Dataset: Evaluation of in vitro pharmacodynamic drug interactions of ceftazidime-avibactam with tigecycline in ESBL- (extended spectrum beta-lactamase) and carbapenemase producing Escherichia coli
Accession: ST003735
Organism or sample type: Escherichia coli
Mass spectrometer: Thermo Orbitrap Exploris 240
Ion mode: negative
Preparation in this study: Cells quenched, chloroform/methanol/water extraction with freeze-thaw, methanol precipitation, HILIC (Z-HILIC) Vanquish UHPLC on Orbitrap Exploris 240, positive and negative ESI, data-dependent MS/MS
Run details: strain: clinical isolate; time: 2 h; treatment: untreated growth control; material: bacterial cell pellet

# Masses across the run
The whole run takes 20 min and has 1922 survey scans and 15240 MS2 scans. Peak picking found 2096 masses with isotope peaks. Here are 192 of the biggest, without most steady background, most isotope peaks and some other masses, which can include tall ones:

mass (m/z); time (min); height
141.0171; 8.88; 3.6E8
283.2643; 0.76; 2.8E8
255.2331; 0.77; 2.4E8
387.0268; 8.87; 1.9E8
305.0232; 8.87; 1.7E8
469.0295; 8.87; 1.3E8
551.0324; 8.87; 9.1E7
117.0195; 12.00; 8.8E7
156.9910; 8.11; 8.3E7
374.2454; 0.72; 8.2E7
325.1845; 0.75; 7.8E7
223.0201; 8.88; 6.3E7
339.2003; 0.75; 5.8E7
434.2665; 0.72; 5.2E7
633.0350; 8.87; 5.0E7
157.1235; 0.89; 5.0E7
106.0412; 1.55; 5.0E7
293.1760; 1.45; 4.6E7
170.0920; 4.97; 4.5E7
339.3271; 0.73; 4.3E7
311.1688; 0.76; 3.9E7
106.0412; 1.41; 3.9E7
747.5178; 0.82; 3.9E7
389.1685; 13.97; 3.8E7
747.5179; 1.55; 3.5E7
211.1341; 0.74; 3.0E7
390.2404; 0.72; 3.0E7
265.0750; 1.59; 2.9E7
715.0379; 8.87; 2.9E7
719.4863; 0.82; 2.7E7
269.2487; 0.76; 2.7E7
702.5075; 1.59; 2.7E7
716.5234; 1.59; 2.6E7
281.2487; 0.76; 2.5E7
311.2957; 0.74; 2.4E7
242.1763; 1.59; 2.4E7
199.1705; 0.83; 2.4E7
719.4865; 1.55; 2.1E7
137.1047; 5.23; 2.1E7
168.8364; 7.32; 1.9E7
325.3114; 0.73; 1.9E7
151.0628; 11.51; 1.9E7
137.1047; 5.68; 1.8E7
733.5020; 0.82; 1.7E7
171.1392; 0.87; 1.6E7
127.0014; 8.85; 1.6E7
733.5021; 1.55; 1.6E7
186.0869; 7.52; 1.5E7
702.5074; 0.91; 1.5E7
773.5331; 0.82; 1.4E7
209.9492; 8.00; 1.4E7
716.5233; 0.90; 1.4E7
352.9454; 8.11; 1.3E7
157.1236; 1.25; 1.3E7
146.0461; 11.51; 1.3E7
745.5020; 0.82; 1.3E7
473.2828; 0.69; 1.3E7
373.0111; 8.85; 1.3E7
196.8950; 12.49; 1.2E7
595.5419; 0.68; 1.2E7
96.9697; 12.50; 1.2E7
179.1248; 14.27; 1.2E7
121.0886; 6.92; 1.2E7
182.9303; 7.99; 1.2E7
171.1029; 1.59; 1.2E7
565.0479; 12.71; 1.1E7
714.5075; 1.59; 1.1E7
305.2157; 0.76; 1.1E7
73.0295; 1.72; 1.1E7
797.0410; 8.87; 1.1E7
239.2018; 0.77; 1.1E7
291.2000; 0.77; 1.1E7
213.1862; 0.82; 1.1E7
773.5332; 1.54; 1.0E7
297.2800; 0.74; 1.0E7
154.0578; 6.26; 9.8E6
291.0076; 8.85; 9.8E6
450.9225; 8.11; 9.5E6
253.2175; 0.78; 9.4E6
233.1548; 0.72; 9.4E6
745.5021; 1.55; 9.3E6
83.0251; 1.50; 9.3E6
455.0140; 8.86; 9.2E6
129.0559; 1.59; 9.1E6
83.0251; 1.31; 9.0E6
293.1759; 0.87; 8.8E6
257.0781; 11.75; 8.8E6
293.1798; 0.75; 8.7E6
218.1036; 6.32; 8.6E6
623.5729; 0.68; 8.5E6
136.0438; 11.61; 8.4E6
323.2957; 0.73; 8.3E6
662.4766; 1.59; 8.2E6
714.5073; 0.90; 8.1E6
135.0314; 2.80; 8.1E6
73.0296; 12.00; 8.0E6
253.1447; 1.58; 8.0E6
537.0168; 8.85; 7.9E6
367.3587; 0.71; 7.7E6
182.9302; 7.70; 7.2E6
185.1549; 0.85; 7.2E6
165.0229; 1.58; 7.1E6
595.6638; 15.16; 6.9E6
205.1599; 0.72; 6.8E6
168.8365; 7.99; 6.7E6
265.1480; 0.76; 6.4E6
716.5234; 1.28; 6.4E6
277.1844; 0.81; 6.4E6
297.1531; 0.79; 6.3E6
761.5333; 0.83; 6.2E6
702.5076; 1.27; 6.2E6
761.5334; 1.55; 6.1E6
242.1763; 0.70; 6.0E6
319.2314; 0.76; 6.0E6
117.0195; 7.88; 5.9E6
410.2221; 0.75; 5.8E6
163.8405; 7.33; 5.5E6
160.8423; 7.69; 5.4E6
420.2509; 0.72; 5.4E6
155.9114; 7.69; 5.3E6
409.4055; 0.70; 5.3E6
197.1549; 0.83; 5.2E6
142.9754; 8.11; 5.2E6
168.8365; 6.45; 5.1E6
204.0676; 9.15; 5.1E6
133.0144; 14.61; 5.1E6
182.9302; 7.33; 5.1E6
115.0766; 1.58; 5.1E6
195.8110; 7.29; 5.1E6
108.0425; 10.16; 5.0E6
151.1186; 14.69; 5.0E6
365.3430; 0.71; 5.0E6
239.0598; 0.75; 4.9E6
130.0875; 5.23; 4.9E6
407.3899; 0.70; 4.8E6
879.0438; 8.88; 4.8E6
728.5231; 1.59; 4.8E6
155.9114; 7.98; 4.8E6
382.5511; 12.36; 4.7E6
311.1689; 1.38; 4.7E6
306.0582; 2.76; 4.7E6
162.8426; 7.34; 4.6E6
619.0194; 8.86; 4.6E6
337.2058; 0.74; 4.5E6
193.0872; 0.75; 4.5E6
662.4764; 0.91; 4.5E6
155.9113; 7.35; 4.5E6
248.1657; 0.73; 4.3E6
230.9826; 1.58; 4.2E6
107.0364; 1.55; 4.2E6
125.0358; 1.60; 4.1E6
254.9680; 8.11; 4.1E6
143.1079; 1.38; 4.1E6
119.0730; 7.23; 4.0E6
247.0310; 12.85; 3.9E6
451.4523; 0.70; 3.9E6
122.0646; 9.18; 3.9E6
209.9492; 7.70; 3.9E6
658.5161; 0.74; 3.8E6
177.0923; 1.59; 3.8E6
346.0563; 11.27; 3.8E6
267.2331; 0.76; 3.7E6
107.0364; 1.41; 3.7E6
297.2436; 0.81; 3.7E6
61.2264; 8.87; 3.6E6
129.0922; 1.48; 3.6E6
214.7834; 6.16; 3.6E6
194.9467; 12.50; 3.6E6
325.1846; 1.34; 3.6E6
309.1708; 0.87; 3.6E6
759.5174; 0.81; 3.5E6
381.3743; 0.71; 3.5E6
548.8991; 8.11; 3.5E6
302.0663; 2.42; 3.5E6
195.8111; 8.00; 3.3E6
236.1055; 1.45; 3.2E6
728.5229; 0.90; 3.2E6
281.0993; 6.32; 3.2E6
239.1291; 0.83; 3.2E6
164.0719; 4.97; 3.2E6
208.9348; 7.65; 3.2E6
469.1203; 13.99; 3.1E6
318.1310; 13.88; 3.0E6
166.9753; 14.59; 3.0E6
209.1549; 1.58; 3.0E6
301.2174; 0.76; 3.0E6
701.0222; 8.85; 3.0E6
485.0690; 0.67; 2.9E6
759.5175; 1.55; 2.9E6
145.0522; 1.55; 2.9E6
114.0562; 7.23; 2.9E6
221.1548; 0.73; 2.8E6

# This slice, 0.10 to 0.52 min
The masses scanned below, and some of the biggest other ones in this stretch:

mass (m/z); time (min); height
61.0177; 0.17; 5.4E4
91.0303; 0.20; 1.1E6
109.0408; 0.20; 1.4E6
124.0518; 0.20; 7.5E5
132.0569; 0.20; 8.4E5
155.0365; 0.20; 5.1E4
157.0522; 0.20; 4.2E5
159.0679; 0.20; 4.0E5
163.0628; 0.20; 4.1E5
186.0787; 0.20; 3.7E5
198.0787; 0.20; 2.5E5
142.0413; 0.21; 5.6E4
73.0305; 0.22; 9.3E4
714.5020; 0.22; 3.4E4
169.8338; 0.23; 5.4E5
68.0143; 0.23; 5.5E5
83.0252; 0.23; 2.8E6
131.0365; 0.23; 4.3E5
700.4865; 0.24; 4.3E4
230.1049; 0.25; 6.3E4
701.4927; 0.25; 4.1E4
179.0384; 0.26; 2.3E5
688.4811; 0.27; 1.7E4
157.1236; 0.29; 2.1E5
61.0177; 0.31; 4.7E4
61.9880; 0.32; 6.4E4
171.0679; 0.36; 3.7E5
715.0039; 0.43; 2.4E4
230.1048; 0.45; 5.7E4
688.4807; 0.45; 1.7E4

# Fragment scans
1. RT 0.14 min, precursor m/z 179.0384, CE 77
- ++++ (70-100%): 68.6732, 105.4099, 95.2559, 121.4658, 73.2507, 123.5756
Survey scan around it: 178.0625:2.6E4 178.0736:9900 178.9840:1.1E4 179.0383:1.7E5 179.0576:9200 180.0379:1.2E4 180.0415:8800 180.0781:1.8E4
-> Best ion formula, uncertain: C6H11O4S-. This scan alone may not settle the call. Much of the strong signal is not assigned to this ion.

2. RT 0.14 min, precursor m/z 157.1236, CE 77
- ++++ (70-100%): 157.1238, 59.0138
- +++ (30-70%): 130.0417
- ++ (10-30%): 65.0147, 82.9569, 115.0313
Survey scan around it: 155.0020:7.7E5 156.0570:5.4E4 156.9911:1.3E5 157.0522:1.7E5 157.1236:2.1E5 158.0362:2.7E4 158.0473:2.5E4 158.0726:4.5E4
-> C9H17O2-; most likely C9H18O2 as [M-H]-. No structure assigned. The spectrum may be mixed.

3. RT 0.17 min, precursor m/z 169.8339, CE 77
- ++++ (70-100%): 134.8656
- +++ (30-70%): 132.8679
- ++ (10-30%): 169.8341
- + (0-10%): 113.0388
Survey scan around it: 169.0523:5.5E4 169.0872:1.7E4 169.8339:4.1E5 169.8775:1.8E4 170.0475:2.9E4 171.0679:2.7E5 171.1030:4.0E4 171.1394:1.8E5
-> Likely inorganic or metal-containing ion. This scan alone may not settle the call.

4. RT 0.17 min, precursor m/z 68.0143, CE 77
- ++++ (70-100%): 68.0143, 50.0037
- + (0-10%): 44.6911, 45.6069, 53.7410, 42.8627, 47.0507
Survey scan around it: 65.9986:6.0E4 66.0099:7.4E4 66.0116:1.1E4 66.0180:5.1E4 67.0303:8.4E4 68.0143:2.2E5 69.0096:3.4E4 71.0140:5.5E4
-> C3H2NO-; most likely C3H3NO as [M-H]-. No structure assigned. This scan alone may not settle the call.
Peak assignments: 68.0143 = C3H2NO- precursor | 50.0037 = C3N- (loss of H2O)

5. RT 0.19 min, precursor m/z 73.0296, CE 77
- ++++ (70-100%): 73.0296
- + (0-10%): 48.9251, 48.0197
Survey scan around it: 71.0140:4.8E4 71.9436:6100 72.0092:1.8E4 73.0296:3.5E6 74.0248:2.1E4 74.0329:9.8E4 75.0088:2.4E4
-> Best ion formula, uncertain: C3H5O2-. This scan alone may not settle the call.

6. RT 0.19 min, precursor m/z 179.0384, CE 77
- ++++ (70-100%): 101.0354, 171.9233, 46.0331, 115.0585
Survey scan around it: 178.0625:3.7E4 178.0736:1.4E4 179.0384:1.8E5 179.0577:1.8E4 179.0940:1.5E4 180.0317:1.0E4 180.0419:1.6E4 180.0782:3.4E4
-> Best ion formula, uncertain: C6H11O4S-. This scan alone may not settle the call. Much of the strong signal is not assigned to this ion.

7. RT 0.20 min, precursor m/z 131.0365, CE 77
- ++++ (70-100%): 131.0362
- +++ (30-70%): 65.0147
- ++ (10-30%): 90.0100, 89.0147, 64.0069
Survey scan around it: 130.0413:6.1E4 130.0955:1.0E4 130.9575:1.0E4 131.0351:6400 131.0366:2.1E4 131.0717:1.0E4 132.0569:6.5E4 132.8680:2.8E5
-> The ion is C6H3N4-. Likely class: Organonitrogen compounds.
Peak assignments: 131.0362 = C6H3N4- precursor | 90.0100 = C4N3- (loss of C2H3N) | 65.0147 = C3HN2- (loss of C3H2N2) | 64.0069 = C3N2-•

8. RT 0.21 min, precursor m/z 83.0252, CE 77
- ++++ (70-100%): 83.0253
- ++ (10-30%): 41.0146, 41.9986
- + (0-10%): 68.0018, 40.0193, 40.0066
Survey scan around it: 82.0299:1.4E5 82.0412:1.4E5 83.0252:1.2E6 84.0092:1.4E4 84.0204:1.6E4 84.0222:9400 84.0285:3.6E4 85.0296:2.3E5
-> C3H3N2O-; most likely C3H4N2O as [M-H]-. No structure assigned.
Chance of each structure for C3H4N2O [M-H]-: N-cyanoacetamide, CC(=O)NC#N, p=25% | something else, p=75%
Peak assignments: 83.0253 = C3H3N2O- precursor | 68.0018 = C2N2O-• | 41.9986 = CNO- (loss of C2H3N) | 40.0193 = C2H2N- (loss of HNCO)

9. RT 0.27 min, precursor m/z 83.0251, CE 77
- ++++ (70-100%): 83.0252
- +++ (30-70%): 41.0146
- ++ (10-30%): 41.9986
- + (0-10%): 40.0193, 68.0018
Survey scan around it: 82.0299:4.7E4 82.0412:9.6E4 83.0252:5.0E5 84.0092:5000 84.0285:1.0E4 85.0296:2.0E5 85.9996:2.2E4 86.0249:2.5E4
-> C3H3N2O-; most likely C3H4N2O as [M-H]-. No structure assigned.
Chance of each structure for C3H4N2O [M-H]-: N-cyanoacetamide, CC(=O)NC#N, p=25% | something else, p=75%
Peak assignments: 83.0252 = C3H3N2O- precursor | 68.0018 = C2N2O-• | 41.9986 = CNO- (loss of C2H3N) | 40.0193 = C2H2N- (loss of HNCO)

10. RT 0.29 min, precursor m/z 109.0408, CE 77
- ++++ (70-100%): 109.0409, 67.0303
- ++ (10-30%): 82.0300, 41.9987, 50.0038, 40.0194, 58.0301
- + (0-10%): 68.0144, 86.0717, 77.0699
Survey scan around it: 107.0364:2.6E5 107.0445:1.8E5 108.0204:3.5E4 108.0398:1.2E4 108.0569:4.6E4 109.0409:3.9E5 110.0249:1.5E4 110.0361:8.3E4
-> C5H5N2O-; most likely C5H6N2O as [M-H]-. No structure assigned.
Chance of each structure for C5H6N2O [M-H]-: N-[(Z)-2-cyanoethenyl]acetamide, CC(=O)NC=CC#N, p=31% | N-(1-cyanoethenyl)acetamide, C=C(C#N)NC(C)=O, p=8% | something else, p=61%
Peak assignments: 109.0409 = C5H5N2O- precursor | 82.0300 = C4H4NO- (loss of HCN) | 68.0144 = C3H2NO- (loss of C2H3N) | 67.0303 = C3H3N2- (loss of C2H2O) | 50.0038 = C3N- (loss of C2H5NO) | 41.9987 = CNO- (loss of C4H5N) | 40.0194 = C2H2N- (loss of C3H3NO)

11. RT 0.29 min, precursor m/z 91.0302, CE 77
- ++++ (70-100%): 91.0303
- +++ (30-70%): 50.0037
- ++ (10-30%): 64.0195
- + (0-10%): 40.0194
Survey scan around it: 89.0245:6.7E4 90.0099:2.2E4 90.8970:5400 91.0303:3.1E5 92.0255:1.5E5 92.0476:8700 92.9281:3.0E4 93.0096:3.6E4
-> The ion is C5H3N2-.
Peak assignments: 91.0303 = C5H3N2- precursor | 64.0195 = C4H2N- (loss of HCN) | 50.0037 = C3N- (loss of C2H3N)

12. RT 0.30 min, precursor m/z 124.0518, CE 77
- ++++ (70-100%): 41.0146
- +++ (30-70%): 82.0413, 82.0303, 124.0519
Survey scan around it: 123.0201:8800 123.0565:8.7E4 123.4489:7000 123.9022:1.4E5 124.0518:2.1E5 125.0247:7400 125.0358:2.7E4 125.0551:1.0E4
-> The ion is C5H6N3O-.
Peak assignments: 124.0519 = C5H6N3O- precursor | 82.0413 = C3H4N3- (loss of C2H2O) | 82.0303 = C4H4NO- (loss of CH2N2)

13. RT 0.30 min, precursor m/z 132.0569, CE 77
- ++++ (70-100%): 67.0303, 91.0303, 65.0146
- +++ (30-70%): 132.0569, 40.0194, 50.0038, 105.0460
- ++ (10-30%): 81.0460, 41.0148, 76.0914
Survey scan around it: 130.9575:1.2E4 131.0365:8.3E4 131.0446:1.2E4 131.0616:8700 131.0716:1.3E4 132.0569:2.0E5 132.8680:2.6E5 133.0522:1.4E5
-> C7H6N3-; most likely C7H7N3 as [M-H]-. No structure assigned.
Chance of each structure for C7H7N3 [M-H]-: imidazo[1,2-a]pyridin-5-amine, Nc1cccc2nccn12, p=9% | 1-(1H-pyrrol-2-yl)imidazole, c1c[nH]c(-n2ccnc2)c1, p=8% | 1-(1H-pyrrol-3-yl)imidazole, c1cn(-c2cc[nH]c2)cn1, p=3% | something else, p=80%
Peak assignments: 132.0569 = C7H6N3- precursor | 105.0460 = C6H5N2- (loss of HCN) | 91.0303 = C5H3N2- (loss of C2H3N) | 67.0303 = C3H3N2- (loss of C4H3N) | 65.0146 = C3HN2- (loss of C4H5N) | 50.0038 = C3N- (loss of C4H6N2) | 40.0194 = C2H2N- (loss of C5H4N2)

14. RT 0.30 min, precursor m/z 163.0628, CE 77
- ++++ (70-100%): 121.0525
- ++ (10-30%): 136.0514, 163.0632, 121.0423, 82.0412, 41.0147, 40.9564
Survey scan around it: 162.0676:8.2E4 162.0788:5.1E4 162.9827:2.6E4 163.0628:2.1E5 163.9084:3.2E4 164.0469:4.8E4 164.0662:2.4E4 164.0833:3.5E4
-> C7H7N4O-; most likely C7H8N4O as [M-H]-. No structure assigned.
Chance of each structure for C7H8N4O [M-H]-: 2,5-dimethyl-1H-[1,2,4]triazolo[1,5-a]pyrimidin-7-one, Cc1cc(=O)n2[nH]c(C)nc2n1, p=11% | 2-amino-5-methyl-6H-pyrazolo[1,5-a]pyrimidin-7-one, CC1=Nc2cc(N)nn2C(=O)C1, p=4% | something else, p=85%
Peak assignments: 163.0632 = C7H7N4O- precursor | 136.0514 = C6H6N3O- (loss of HCN) | 121.0525 = C5H5N4- (loss of C2H2O) | 82.0412 = C3H4N3- (loss of C4H3NO)

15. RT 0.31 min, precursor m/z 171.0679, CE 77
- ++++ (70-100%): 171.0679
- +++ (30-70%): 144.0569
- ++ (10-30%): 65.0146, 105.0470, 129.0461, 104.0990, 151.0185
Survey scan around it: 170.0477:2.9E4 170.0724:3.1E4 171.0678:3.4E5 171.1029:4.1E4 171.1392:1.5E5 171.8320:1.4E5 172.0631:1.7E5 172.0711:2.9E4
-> C9H7N4-; most likely C9H8N4 as [M-H]-. No structure assigned.
Peak assignments: 171.0679 = C9H7N4- precursor | 144.0569 = C8H6N3- (loss of HCN) | 129.0461 = C8H5N2- (loss of CH2N2) | 65.0146 = C3HN2-

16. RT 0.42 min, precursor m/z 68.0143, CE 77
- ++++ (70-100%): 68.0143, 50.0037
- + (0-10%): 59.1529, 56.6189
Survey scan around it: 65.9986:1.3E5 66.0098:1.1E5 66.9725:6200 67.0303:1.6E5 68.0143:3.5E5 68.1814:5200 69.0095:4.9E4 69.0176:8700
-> C3H2NO-; most likely C3H3NO as [M-H]-. No structure assigned. This scan alone may not settle the call.
Peak assignments: 68.0143 = C3H2NO- precursor | 50.0037 = C3N- (loss of H2O)

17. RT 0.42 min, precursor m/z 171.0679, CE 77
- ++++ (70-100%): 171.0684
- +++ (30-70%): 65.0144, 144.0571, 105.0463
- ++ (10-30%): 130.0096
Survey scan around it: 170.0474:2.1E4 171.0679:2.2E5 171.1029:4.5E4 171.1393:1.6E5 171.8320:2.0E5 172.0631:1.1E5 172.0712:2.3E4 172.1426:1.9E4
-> The ion is C9H7N4-.
Peak assignments: 171.0684 = C9H7N4- precursor | 144.0571 = C8H6N3- (loss of HCN) | 105.0463 = C6H5N2- (loss of C3H2N2) | 65.0144 = C3HN2-

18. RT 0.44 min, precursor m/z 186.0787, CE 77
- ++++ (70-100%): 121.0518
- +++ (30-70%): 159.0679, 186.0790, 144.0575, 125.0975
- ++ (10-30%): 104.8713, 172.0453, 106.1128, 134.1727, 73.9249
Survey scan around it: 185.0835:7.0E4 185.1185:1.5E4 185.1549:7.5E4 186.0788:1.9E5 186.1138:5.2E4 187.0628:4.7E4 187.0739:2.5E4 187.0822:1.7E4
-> The ion is C9H8N5-. This scan alone may not settle the call.
Peak assignments: 186.0790 = C9H8N5- precursor | 159.0679 = C8H7N4- (loss of HCN) | 144.0575 = C8H6N3- (loss of CH2N2) | 121.0518 = C5H5N4- (loss of C4H3N)

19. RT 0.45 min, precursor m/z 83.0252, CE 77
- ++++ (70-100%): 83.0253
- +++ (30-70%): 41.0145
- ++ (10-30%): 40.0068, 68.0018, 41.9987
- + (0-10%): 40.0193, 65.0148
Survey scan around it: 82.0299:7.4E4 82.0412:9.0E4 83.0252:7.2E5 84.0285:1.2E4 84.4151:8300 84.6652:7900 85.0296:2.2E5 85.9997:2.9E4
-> C3H3N2O-; most likely C3H4N2O as [M-H]-. No structure assigned.
Chance of each structure for C3H4N2O [M-H]-: N-cyanoacetamide, CC(=O)NC#N, p=25% | something else, p=75%
Peak assignments: 83.0253 = C3H3N2O- precursor | 68.0018 = C2N2O-• | 65.0148 = C3HN2- (loss of H2O) | 41.9987 = CNO- (loss of C2H3N) | 40.0193 = C2H2N- (loss of HNCO)

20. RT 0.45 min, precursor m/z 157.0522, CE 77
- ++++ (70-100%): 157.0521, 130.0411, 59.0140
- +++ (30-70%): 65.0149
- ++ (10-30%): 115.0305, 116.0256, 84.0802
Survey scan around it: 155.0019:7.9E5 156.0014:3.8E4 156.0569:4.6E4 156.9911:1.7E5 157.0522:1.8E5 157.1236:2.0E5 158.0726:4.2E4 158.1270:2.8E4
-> C8H5N4-; most likely C8H6N4 as [M-H]-. No structure assigned.
Chance of each structure for C8H6N4 [M-H]-: [3-(cyanoamino)phenyl]cyanamide, N#CNc1cccc(NC#N)c1, p=5% | [2-(cyanoamino)phenyl]cyanamide, N#CNc1ccccc1NC#N, p=5% | quinoxaline-2,3-diimine, N=C1N=c2ccccc2=NC1=N, p=5% | [4-(cyanoamino)phenyl]cyanamide, N#CNc1ccc(NC#N)cc1, p=4% | something else, p=81%
Peak assignments: 157.0521 = C8H5N4- precursor | 130.0411 = C7H4N3- (loss of HCN) | 65.0149 = C3HN2- (loss of C5H4N2)

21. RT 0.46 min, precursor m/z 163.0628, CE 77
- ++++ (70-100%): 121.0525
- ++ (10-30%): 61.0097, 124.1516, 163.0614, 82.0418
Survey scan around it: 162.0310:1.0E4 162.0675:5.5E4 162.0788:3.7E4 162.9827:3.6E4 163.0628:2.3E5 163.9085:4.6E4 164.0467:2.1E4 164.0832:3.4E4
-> Best ion formula, uncertain: C7H7N4O-.
Peak assignments: 163.0614 = C7H7N4O- precursor | 121.0525 = C5H5N4- (loss of C2H2O) | 82.0418 = C3H4N3- (loss of C4H3NO)

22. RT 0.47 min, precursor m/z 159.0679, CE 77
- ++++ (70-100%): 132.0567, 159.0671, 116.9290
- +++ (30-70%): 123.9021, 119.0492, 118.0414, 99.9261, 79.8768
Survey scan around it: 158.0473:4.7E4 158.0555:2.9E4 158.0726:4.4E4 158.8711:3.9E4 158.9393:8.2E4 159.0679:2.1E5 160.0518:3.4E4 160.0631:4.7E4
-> The ion is C8H7N4-. This scan alone may not settle the call.

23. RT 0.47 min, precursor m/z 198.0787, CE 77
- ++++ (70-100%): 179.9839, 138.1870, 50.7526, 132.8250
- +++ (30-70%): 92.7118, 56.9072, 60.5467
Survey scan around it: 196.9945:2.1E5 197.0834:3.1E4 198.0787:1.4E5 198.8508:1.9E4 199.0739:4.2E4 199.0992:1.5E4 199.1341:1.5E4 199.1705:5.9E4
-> The ion is C10H8N5-. This scan alone may not settle the call. Much of the strong signal is not assigned to this ion.

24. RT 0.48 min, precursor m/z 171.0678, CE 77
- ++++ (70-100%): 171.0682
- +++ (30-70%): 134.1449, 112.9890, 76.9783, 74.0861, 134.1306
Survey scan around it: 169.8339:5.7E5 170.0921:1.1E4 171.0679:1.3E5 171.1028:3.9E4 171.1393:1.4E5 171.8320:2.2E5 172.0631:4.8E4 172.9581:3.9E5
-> Best ion formula, uncertain: C9H7N4-. This scan alone may not settle the call. The spectrum may be mixed.

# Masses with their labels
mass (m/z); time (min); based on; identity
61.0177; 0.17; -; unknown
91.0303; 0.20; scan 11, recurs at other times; C5H3N2- (perhaps background, or a peak's tail)
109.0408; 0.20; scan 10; probably C5H6N2O [M-H]-
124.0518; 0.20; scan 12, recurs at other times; C5H6N3O- (perhaps background, or a peak's tail)
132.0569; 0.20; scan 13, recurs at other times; probably C7H7N3 [M-H]- (perhaps background, or a peak's tail)
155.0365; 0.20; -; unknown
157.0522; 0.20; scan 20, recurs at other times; probably C8H6N4 [M-H]- (perhaps background, or a peak's tail)
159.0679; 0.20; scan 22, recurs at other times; probably C8H7N4- (perhaps background, or a peak's tail)
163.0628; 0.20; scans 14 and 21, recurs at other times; probably C7H8N4O [M-H]- (perhaps background, or a peak's tail)
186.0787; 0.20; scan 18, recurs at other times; probably C9H8N5- (perhaps background, or a peak's tail)
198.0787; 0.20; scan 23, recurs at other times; probably C10H8N5- (the spectrum may be mixed) (perhaps background, or a peak's tail)
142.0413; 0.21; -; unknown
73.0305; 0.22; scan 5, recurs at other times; tentatively C3H5O2- (perhaps background, or a peak's tail)
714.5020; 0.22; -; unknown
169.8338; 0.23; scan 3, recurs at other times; probably an inorganic or metal-containing ion (perhaps background, or a peak's tail)
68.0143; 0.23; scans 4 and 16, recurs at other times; probably C3H3NO [M-H]- (perhaps background, or a peak's tail)
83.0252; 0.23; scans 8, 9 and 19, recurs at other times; probably C3H4N2O [M-H]- (perhaps background, or a peak's tail)
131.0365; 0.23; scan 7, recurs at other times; C6H3N4- (perhaps background, or a peak's tail)
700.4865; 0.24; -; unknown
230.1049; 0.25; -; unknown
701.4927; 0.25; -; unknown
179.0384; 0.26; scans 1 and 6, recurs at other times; tentatively C6H11O4S- (the spectrum may be mixed) (perhaps background, or a peak's tail)
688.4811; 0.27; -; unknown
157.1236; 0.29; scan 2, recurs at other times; probably C9H18O2 [M-H]- (the spectrum may be mixed) (perhaps background, or a peak's tail)
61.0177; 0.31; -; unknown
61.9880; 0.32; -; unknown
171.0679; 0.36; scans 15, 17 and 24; probably C9H8N4 [M-H]-
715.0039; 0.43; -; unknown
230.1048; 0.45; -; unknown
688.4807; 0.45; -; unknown